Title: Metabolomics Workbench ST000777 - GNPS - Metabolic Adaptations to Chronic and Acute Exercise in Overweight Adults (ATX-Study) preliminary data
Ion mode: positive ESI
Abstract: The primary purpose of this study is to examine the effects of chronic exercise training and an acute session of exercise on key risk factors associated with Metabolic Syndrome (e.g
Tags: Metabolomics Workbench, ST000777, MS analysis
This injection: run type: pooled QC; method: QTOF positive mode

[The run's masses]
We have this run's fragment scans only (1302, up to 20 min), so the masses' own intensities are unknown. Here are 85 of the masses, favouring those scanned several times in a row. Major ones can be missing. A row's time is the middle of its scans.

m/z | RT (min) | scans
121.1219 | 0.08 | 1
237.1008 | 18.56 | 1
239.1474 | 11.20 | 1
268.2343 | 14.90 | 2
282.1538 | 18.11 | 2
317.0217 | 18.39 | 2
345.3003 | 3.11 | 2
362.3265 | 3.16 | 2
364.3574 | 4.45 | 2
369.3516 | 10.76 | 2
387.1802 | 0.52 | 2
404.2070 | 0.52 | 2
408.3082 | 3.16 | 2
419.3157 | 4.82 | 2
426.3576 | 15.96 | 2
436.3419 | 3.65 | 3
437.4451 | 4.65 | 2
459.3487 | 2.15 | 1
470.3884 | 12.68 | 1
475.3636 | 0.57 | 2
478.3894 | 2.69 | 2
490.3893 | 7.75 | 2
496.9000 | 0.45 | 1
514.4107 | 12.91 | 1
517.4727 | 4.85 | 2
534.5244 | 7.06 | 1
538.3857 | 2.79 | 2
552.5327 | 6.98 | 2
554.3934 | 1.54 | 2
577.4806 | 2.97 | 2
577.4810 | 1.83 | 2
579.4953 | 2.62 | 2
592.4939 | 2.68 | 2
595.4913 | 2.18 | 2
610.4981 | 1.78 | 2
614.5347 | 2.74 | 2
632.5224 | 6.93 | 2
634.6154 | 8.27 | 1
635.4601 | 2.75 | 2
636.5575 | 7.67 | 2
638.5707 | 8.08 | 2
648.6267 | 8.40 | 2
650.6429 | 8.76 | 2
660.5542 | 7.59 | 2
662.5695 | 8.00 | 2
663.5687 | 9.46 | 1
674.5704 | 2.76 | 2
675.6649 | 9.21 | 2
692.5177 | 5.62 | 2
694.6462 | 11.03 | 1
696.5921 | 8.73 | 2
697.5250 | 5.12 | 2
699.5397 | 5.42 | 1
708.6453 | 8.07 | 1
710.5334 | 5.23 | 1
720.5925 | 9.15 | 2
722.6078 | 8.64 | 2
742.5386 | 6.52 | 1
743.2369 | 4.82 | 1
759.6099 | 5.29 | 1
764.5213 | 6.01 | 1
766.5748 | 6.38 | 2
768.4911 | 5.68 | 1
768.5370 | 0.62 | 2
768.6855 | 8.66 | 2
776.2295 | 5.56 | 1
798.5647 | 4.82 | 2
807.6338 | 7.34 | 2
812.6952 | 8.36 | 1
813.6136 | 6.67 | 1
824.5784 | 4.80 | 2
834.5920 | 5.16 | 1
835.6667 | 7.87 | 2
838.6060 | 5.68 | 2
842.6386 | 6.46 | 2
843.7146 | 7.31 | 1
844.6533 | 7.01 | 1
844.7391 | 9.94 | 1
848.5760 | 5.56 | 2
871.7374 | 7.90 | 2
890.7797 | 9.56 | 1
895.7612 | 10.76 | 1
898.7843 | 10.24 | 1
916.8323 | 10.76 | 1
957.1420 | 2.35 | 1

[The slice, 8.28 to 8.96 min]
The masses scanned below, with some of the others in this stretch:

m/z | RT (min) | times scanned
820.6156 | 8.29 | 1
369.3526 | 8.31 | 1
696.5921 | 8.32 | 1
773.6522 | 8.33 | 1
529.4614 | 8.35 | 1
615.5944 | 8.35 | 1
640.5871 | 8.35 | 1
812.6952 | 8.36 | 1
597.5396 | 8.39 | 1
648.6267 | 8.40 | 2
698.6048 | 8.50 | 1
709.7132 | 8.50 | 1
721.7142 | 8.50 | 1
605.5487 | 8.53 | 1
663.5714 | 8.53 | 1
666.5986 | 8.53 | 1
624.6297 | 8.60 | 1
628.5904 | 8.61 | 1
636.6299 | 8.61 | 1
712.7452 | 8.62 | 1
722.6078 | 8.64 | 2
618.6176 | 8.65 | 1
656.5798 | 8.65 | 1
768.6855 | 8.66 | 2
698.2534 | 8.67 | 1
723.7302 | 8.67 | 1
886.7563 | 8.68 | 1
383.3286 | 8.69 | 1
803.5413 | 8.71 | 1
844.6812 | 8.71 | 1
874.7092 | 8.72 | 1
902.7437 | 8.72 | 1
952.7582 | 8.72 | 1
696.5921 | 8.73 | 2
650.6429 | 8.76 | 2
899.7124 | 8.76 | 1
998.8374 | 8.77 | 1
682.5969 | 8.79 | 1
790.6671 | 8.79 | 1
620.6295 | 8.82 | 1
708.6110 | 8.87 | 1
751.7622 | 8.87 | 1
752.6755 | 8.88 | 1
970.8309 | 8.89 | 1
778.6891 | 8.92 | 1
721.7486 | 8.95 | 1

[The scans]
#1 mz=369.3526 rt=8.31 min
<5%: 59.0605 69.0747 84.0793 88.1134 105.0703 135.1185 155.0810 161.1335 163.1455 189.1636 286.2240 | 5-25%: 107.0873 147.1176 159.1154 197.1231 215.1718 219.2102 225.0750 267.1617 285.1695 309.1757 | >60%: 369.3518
Fragments with one fitting formula: 161.1335 C12H17+, 147.1176 C11H15+, 105.0703 C8H9+, 59.0605 C2H7N2+.

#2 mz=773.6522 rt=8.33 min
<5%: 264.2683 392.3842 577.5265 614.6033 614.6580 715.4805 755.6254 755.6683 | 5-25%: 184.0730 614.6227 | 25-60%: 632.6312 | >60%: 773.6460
Level 4: C44H90N2O6P+.
Peak assignments: 184.0730 = C5H15NO4P+ | 264.2683 = C18H34N+ | 614.6227 = C42H80NO+ | 773.6460 = C44H90N2O6P+ precursor

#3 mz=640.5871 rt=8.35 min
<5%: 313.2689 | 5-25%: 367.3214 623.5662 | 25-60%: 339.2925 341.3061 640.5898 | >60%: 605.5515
Composition C39H78NO5+; not identified further. Estimated probability 1.00. Class: Glycerolipids.
Peak assignments: 339.2925 = C24H37N+• | 341.3061 = C21H41O3+ | 367.3214 = C23H43O3+ | 605.5515 = C39H73O4+ | 640.5898 = C39H78NO5+ precursor

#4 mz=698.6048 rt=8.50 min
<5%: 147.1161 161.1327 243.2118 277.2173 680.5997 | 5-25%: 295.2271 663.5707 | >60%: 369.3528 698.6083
Ion C45H80NO4+, likely [M+NH4]+ of C45H76O4; structure open. Estimated probability 0.99.
Peak assignments: 295.2271 = C18H31O3+ | 369.3528 = C27H45+ | 663.5707 = C45H75O3+ | 698.6083 = C45H80NO4+ precursor

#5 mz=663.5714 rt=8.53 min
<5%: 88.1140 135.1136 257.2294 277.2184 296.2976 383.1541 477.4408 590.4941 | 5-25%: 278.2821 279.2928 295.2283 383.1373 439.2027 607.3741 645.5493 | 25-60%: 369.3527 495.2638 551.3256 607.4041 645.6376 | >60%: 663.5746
Tentative composition C45H75O3+.

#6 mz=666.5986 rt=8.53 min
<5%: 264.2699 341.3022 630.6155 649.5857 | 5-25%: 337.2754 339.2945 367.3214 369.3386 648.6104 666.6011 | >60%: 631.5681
Ion C41H80NO5+, likely [M+NH4]+ of C41H76O5; structure open. Estimated probability 0.97. Class: Glycerolipids.
Peak assignments: 337.2754 = C21H37O3+ | 339.2945 = C24H37N+• | 367.3214 = C23H43O3+ | 369.3386 = C23H45O3+ | 631.5681 = C41H75O4+ | 666.6011 = C41H80NO5+ precursor

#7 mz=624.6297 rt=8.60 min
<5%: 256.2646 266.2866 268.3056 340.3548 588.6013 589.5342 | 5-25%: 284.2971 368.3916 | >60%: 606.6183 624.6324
Tentative composition C40H82NO3+. The call may need more than this one scan. Estimated probability 0.68.
Peak assignments: 256.2646 = C16H34NO+ | 606.6183 = C40H80NO2+ | 624.6324 = C40H82NO3+ precursor

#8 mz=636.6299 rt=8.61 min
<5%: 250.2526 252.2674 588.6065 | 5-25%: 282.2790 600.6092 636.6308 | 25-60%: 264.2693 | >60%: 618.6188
Lipid: Cer 18:1;O2/23:0 (C41H81NO3, [M+H]+).
Peak assignments: 264.2693 = C18H34N+ | 282.2790 = C18H36NO+ | 600.6092 = C41H78NO+ | 618.6188 = C41H80NO2+ | 636.6308 = C41H82NO3+ precursor

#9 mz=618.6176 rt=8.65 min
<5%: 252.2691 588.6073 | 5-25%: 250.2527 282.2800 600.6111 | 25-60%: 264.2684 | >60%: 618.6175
Appears at about the same time as scan 8, and the two masses fit one molecule, C41H81NO3, as [M+H]+ there and [M+H-H2O]+ here. The ion is then C41H80NO2+.
Peak assignments: 250.2527 = C17H32N+ | 252.2691 = C17H34N+ | 264.2684 = C18H34N+ | 282.2800 = C18H36NO+ | 588.6073 = C40H78NO+ | 600.6111 = C41H78NO+ | 618.6175 = C41H80NO2+ precursor

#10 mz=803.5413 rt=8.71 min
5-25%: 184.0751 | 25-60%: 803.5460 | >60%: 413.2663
Tentative composition C48H76NaO8+. Estimated probability 0.84. Class: Steroids and steroid derivatives.
Peak assignments: 413.2663 = C24H38NaO4+ | 803.5460 = C48H76NaO8+ precursor

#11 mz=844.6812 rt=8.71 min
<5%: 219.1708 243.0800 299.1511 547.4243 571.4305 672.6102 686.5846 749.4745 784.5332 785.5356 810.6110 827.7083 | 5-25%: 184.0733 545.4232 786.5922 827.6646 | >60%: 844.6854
Fragments are those of a phosphatidylcholine. Mass fits PC 40:1, C48H94NO8P, as [M+H]+. Only the total of carbons and double bonds is known.
Peak assignments: 184.0733 = C5H15NO4P+ | 672.6102 = C40H83NO4P+ | 686.5846 = C40H81NO5P+ | 844.6854 = C48H95NO8P+ precursor

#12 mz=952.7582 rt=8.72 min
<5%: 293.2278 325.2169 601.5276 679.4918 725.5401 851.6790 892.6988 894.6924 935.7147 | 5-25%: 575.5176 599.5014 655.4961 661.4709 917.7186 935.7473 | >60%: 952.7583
Tentative composition C57H103NNaO8+. Another ion of the same compound would help confirm this. Estimated probability 0.68.
Peak assignments: 293.2278 = C22H29+ | 325.2169 = C22H29O2+ | 599.5014 = C37H68NaO4+ | 655.4961 = C41H67O6+ | 661.4709 = C39H65O8+ | 679.4918 = C41H68NaO6+ | 892.6988 = C54H95NNaO7+ | 894.6924 = C54H95NaO8+• | 952.7583 = C57H103NNaO8+ precursor

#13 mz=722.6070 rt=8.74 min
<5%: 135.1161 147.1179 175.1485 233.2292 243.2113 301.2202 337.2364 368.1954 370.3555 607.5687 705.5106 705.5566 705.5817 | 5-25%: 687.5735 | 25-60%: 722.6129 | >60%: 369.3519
[M+NH4]+ of CE 20:4;O2, C47H76O4. Estimated probability 0.91.
Peak assignments: 369.3519 = C27H45+ | 687.5735 = C47H75O3+ | 722.6129 = C47H80NO4+ precursor

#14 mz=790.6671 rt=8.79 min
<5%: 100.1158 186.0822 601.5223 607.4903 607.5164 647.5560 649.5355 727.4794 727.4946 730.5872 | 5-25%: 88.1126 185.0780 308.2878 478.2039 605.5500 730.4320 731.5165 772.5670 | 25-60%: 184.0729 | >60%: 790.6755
[M+H]+ of PC O-37:0, C45H92NO7P (rule-based lipid annotation).
Peak assignments: 88.1126 = C5H14N+ | 184.0729 = C5H15NO4P+ | 790.6755 = C45H93NO7P+ precursor

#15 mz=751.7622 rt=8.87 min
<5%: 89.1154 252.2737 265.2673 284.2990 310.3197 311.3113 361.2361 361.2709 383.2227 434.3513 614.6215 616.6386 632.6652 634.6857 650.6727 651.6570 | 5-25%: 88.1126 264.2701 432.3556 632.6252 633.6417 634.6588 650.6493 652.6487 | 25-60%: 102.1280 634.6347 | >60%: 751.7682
Fragments with one fitting formula: 102.1280 C6H16N+, 88.1126 C5H14N+.

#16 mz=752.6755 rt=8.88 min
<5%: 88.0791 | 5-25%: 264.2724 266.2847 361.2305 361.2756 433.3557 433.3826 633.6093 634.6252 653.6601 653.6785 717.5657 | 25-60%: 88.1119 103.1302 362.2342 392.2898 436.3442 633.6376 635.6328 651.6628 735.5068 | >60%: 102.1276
Tentative composition C46H90NO6+. This scan alone may not settle the call.

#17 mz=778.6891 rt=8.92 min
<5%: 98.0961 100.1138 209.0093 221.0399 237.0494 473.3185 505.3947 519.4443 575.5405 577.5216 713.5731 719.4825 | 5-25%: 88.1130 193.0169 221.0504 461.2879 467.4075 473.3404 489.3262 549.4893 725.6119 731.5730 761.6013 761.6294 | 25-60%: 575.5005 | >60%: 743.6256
Composition C48H92NO6+; not identified further. This scan alone may not settle the call.

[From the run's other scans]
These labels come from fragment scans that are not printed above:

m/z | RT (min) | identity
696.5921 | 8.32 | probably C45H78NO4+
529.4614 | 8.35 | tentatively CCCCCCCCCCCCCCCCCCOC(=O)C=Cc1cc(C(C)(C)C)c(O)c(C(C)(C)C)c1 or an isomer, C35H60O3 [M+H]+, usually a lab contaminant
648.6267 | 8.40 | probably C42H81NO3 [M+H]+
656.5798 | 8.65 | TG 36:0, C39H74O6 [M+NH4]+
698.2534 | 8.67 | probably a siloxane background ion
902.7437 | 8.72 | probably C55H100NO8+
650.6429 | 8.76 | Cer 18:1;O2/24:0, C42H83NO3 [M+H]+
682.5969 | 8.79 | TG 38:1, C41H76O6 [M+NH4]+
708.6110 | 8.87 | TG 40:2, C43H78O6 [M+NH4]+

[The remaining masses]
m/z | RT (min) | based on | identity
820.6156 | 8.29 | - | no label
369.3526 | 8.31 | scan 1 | no label
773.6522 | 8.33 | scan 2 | C44H90N2O6P+
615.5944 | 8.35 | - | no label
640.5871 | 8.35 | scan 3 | C39H78NO5+
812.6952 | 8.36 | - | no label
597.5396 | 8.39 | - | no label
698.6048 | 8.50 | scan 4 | probably C45H76O4 [M+NH4]+
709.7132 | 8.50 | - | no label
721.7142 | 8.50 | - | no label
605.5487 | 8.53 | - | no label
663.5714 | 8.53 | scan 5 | tentatively C45H75O3+
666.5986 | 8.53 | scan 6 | probably C41H76O5 [M+NH4]+
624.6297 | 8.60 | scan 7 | tentatively C40H82NO3+
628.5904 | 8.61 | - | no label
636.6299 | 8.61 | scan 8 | Cer 18:1;O2/23:0, C41H81NO3 [M+H]+
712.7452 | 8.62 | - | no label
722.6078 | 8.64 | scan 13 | CE 20:4;O2, C47H76O4 [M+NH4]+
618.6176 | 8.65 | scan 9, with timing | probably [M+H-H2O]+ of the molecule that gives 636.6299 (Cer 18:1;O2/23:0)
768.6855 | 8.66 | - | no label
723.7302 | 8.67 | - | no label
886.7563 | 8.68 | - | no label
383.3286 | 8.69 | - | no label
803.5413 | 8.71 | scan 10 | tentatively C48H76NaO8+
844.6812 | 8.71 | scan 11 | PC 40:1, C48H94NO8P [M+H]+
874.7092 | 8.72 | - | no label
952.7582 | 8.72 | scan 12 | tentatively C57H103NNaO8+
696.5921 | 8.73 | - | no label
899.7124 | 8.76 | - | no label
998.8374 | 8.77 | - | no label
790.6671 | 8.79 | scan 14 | PC O-37:0, C45H92NO7P [M+H]+
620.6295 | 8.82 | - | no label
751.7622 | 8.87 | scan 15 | no label
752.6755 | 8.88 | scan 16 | tentatively C46H90NO6+
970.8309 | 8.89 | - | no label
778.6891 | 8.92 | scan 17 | probably C48H92NO6+
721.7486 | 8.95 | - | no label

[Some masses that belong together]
- At 8.61 min, 2 masses probably come from one molecule, Cer 18:1;O2/23:0 (C41H81NO3): 636.6299 [M+H]+ and 618.6176 [M+H-H2O]+.